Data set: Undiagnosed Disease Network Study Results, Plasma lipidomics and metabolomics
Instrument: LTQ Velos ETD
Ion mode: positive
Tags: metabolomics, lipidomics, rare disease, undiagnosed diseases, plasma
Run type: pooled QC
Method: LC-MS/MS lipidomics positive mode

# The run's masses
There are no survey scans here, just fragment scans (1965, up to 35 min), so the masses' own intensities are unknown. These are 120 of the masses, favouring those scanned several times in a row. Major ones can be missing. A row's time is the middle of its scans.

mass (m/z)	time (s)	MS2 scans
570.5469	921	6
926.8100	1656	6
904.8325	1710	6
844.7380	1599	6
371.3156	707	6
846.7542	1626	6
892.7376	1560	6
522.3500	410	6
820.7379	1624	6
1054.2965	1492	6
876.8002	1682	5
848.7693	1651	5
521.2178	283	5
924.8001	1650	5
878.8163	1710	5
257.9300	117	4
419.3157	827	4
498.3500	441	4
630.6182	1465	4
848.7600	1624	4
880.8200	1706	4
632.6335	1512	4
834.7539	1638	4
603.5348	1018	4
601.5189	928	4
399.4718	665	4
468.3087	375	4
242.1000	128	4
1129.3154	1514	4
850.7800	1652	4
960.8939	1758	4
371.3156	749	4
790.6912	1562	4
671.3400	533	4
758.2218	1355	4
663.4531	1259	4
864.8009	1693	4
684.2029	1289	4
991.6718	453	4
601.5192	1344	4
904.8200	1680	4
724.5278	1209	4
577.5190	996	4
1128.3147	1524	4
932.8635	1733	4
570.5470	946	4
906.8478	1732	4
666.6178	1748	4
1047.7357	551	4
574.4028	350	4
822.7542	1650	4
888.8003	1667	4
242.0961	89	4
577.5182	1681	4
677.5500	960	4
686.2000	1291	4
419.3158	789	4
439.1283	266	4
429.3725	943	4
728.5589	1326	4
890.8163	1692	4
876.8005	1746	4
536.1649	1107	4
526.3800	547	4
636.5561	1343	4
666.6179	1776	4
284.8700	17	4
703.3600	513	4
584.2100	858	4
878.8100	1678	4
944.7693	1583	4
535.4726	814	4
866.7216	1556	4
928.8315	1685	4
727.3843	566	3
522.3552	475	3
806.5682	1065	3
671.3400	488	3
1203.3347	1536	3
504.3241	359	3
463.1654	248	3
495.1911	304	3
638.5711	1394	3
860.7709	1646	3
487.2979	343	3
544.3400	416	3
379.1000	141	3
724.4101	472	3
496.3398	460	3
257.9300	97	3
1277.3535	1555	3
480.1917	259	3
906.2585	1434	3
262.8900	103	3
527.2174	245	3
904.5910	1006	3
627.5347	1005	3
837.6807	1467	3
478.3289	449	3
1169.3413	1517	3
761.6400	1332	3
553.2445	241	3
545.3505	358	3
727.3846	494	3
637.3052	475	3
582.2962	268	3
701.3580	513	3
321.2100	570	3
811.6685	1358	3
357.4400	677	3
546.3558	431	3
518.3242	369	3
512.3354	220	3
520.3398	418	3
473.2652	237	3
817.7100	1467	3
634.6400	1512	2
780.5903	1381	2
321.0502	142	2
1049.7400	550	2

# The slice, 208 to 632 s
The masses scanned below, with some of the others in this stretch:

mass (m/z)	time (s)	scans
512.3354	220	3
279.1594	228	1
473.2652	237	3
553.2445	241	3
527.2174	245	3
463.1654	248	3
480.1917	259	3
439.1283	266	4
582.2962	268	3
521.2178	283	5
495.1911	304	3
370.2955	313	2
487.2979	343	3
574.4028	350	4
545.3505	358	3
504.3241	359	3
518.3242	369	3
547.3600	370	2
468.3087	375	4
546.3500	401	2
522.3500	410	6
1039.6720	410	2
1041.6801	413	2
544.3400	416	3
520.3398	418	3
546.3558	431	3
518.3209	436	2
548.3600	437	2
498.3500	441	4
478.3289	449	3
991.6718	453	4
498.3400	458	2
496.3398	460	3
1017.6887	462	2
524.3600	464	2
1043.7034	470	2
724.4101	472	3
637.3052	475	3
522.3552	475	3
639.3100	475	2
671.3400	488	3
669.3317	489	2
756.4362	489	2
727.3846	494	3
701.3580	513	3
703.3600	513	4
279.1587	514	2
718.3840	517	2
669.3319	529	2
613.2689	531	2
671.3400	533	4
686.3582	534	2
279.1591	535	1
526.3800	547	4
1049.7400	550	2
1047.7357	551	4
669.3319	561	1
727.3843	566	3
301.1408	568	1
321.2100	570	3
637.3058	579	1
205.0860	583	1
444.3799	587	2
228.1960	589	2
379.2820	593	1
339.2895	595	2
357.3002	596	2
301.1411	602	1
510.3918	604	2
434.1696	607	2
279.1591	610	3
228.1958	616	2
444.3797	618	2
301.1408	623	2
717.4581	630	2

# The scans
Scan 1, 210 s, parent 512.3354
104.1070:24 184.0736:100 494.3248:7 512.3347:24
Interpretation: A weak lead: LPC 16:0;O, C24H50NO8P, [M+H]+.
Peaks: 512.3347 = C24H51NO8P+ (precursor) | 494.3248 = C24H49NO7P+ | 184.0736 = C5H15NO4P+ | 104.1070 = C5H14NO+

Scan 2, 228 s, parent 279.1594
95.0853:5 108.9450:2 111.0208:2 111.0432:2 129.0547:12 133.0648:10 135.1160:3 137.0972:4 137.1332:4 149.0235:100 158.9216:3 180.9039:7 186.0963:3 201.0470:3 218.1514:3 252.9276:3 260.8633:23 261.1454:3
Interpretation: C16H23O4+; most likely C16H22O4 as [M+H]+. No structure assigned.
Peaks: 149.0235 = C8H5O3+ | 133.0648 = C9H9O+ | 129.0547 = C6H9O3+ | 95.0853 = C7H11+
Ranked candidates for C16H22O4 [M+H]+: Dibutyl phthalate, CCCCOC(=O)c1ccccc1C(=O)OCCCC (0.23) | Diisobutyl phthalate, CC(C)COC(=O)c1ccccc1C(=O)OCC(C)C (0.05) | Di-tert-butyl phthalate, CC(C)(C)OC(=O)c1ccccc1C(=O)OC(C)(C)C (0.03) | something else (0.69)

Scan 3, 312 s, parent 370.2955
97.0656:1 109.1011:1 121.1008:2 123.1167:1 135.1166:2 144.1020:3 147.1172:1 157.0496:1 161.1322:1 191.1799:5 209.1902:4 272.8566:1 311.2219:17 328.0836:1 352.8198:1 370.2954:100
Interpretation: Composition C21H40NO4+; not identified further. Likely class: Fatty Acyls.
Peaks: 370.2954 = C21H40NO4+ (precursor) | 311.2219 = C18H31O4+ | 209.1902 = C14H25O+ | 191.1799 = C14H23+ | 161.1322 = C12H17+ | 147.1172 = C11H15+ | 144.1020 = C7H14NO2+ | 135.1166 = C10H15+ | 123.1167 = C9H15+ | 121.1008 = C9H13+ | 109.1011 = C8H13+

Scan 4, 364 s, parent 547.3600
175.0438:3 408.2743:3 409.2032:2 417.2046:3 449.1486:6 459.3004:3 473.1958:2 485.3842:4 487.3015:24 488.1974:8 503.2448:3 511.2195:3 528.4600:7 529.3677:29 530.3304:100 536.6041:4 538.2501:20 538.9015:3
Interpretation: Tentative formulas, best first: C27H51N2O9+, score 0.50.

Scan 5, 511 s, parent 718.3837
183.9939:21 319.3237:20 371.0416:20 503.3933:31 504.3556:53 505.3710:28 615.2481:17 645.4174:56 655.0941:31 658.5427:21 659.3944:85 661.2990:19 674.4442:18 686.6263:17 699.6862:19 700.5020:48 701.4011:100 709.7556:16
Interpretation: Ion formula probably C35H62NO10P2+. Another ion of the same compound would help confirm this.

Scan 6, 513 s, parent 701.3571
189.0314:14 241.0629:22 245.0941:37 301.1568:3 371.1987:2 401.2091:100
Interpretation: Ion formula probably C35H59O10P2+.
Peaks: 401.2091 = C20H34O6P+ | 245.0941 = C11H18O4P+ | 241.0629 = C11H14O4P+ | 189.0314 = C7H10O4P+

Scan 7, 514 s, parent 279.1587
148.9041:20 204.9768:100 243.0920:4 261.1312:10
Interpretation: Composition C16H23O4+; not identified further. A better scan would help confirm this. Much of the strong signal is not assigned to this ion.

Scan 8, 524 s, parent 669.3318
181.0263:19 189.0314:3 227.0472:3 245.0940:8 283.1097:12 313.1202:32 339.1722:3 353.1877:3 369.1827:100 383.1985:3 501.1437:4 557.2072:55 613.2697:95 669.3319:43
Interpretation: Precursor loses C4H8 to 613.2697. Tentative formulas, best first: C41H46N2NaO5+, score 0.10.

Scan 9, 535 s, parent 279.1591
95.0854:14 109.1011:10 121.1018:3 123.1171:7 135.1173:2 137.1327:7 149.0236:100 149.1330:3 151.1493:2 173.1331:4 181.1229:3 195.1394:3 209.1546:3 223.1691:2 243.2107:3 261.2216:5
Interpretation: C16H23O4+; most likely C16H22O4 as [M+H]+. No structure assigned. Likely class: Benzene and substituted derivatives.
Peaks: 149.0236 = C8H5O3+ | 137.1327 = C10H17+ | 123.1171 = C9H15+ | 109.1011 = C8H13+ | 95.0854 = C7H11+

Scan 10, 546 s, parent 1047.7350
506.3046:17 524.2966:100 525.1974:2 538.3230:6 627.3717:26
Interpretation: Ion formula probably C52H109N2O14P2+. A better scan would help confirm this. Much of the strong signal is not assigned to this ion.

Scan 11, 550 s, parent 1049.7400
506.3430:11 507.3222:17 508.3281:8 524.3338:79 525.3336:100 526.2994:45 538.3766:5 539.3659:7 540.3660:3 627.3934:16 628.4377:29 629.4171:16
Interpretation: Ion formula probably C52H109N2O14P2+. What was isolated is the M+2 isotope of that ion.

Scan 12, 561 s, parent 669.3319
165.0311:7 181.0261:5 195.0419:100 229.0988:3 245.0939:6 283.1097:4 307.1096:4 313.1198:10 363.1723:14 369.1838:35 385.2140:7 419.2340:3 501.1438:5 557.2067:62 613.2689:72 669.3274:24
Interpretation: Precursor loses C4H8 to 613.2689. Tentative formulas, best first: C41H46N2NaO5+, score 0.14.

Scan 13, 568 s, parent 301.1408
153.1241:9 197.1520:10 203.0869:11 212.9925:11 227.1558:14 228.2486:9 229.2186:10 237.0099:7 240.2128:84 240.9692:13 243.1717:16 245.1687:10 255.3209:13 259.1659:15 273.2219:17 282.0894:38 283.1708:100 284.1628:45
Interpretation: Composition C16H22NaO4+; not identified further. Another ion of the same compound would help confirm this. Much of the strong signal is not assigned to this ion.

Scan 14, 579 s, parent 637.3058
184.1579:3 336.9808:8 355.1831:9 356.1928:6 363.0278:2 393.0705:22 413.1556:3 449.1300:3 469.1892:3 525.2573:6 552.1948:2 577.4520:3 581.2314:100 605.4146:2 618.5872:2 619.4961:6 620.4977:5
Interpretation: Ion formula probably C33H51O8P2+. A better scan would help confirm this.

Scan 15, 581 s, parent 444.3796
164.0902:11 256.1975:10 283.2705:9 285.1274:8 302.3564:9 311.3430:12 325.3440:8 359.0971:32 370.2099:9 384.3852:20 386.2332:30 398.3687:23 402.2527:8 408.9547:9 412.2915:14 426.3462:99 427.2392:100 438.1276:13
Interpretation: Likely siloxane background ion. A better scan would help confirm this.

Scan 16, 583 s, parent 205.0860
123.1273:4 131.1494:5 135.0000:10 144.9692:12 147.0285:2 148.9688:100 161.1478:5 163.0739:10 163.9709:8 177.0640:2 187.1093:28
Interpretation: Ion formula probably C12H13O3+. A better scan would help confirm this. Much of the strong signal is not assigned to this ion.

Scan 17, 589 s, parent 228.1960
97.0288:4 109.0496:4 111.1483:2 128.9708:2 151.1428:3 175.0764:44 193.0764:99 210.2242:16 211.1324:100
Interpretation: Ion formula probably C13H26NO2+. A better scan would help confirm this. Much of the strong signal is not assigned to this ion.

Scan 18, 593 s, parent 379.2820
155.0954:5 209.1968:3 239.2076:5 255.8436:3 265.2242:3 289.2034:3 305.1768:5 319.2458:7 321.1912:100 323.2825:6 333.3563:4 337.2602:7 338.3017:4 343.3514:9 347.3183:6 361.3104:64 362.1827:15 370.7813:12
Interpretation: Composition C21H40NaO4+; not identified further. Another ion of the same compound would help confirm this. Much of the strong signal is not assigned to this ion.

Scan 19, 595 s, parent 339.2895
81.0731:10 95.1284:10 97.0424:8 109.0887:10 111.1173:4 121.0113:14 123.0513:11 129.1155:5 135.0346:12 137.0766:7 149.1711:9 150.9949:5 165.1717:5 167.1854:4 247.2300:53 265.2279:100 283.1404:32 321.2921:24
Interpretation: Ion formula probably C21H39O3+. A better scan would help confirm this. Much of the strong signal is not assigned to this ion.

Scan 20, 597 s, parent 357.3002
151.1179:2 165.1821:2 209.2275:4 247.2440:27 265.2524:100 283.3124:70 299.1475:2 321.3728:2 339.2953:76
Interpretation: C21H41O4+; most likely C21H40O4 as [M+H]+. No structure assigned. Much of the strong signal is not assigned to this ion.

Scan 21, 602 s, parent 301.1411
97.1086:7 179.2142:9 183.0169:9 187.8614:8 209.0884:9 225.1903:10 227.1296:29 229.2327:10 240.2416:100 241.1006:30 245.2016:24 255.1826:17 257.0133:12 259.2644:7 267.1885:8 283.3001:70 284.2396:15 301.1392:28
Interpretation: Ion formula probably C16H22NaO4+. A better scan would help confirm this. Much of the strong signal is not assigned to this ion.

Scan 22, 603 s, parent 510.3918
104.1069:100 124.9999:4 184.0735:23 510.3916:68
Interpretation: Probably LPC O-18:0, C26H56NO6P, as [M+H]+.
Peaks: 510.3916 = C26H57NO6P+ (precursor) | 184.0735 = C5H15NO4P+ | 124.9999 = C2H6O4P+ | 104.1069 = C5H14NO+

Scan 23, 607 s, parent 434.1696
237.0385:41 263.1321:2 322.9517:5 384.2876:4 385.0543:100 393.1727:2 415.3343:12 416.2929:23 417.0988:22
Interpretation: Ion formula probably C22H26F2N3O2S+. A better scan would help confirm this. Much of the strong signal is not assigned to this ion.

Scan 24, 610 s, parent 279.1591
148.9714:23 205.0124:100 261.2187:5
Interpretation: Ion formula probably C16H23O4+. Much of the strong signal is not assigned to this ion.

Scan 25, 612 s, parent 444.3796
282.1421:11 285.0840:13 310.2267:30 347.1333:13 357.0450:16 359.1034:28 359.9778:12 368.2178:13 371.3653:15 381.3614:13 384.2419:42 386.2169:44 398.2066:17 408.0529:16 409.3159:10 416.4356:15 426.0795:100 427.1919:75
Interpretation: Likely siloxane background ion. A better scan would help confirm this.

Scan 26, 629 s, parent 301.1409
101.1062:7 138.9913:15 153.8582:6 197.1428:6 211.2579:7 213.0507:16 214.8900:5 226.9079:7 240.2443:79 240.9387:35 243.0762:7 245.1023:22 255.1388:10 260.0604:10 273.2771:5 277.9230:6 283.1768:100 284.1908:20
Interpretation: Composition C16H22NaO4+; not identified further. Another ion of the same compound would help confirm this. Much of the strong signal is not assigned to this ion.

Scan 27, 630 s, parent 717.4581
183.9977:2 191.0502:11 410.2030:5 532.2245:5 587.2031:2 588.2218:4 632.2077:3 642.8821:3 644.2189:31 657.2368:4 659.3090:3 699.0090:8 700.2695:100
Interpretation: Ion formula probably C42H61N4O6+. A better scan would help confirm this. Much of the strong signal is not assigned to this ion.

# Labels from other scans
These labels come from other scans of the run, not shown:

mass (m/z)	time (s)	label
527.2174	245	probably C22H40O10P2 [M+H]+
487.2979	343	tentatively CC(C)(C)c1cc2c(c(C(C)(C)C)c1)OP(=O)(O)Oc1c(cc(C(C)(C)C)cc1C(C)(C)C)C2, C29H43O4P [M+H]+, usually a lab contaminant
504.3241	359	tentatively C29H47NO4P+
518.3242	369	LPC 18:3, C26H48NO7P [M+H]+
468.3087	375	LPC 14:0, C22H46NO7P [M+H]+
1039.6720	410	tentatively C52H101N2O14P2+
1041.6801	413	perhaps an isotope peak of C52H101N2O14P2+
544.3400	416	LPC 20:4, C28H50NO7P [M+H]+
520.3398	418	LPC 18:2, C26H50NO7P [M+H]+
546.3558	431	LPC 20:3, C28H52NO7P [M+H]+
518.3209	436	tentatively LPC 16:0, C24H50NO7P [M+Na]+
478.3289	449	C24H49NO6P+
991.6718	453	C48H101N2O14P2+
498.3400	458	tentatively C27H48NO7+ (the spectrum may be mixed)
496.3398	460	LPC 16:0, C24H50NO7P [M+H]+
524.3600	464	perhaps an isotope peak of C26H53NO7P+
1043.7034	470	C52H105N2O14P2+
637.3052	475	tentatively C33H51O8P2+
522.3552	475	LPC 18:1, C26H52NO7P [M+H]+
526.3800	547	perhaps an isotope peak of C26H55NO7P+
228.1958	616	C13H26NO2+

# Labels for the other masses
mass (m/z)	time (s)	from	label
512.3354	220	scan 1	tentatively LPC 16:0;O, C24H50NO8P [M+H]+
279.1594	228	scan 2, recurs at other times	probably C16H22O4 [M+H]+ (perhaps background, or a peak's tail)
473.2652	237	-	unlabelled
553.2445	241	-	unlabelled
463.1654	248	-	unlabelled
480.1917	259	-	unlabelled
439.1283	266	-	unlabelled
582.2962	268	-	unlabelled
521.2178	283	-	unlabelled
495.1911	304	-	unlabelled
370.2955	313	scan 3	C21H40NO4+
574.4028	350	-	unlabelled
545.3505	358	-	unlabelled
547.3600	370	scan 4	unlabelled
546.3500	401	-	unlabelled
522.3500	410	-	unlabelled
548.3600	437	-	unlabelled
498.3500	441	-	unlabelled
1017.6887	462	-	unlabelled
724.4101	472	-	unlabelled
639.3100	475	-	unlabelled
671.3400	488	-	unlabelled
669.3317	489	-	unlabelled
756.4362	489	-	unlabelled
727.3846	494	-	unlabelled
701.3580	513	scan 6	tentatively C35H59O10P2+
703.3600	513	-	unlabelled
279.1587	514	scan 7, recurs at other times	probably C16H23O4+ (the spectrum may be mixed) (perhaps background, or a peak's tail)
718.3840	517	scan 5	tentatively C35H62NO10P2+
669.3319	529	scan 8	unlabelled
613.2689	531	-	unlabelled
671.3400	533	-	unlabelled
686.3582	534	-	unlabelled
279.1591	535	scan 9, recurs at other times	probably C16H22O4 [M+H]+ (perhaps background, or a peak's tail)
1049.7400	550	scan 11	perhaps an isotope peak of C52H109N2O14P2+
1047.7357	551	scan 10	tentatively C52H109N2O14P2+ (the spectrum may be mixed)
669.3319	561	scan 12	unlabelled
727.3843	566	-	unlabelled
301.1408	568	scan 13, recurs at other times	probably C16H22NaO4+ (the spectrum may be mixed) (perhaps background, or a peak's tail)
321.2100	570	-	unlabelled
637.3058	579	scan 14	tentatively C33H51O8P2+
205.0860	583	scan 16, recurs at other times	tentatively C12H13O3+ (the spectrum may be mixed) (perhaps background, or a peak's tail)
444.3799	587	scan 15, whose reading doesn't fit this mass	unlabelled
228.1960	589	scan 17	tentatively C13H26NO2+ (the spectrum may be mixed)
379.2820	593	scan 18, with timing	probably [M+Na]+ of the molecule that gives 357.3002 (C21H40O4)
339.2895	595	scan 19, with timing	probably [M+H-H2O]+ of the molecule that gives 357.3002 (C21H40O4)
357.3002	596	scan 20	probably C21H40O4 [M+H]+ (the spectrum may be mixed)
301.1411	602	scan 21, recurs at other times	tentatively C16H22NaO4+ (the spectrum may be mixed) (perhaps background, or a peak's tail)
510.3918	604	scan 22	likely LPC O-18:0, C26H56NO6P [M+H]+
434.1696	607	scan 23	tentatively C22H26F2N3O2S+ (the spectrum may be mixed)
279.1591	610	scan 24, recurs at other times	tentatively C16H23O4+ (the spectrum may be mixed) (perhaps background, or a peak's tail)
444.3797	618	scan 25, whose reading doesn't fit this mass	unlabelled
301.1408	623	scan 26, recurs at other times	probably C16H22NaO4+ (the spectrum may be mixed) (perhaps background, or a peak's tail)
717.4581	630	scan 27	tentatively C42H61N4O6+ (the spectrum may be mixed)

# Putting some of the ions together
- At 596 s, 3 masses probably come from one molecule, C21H40O4: 357.3002 [M+H]+, 379.2820 [M+Na]+ and 339.2895 [M+H-H2O]+.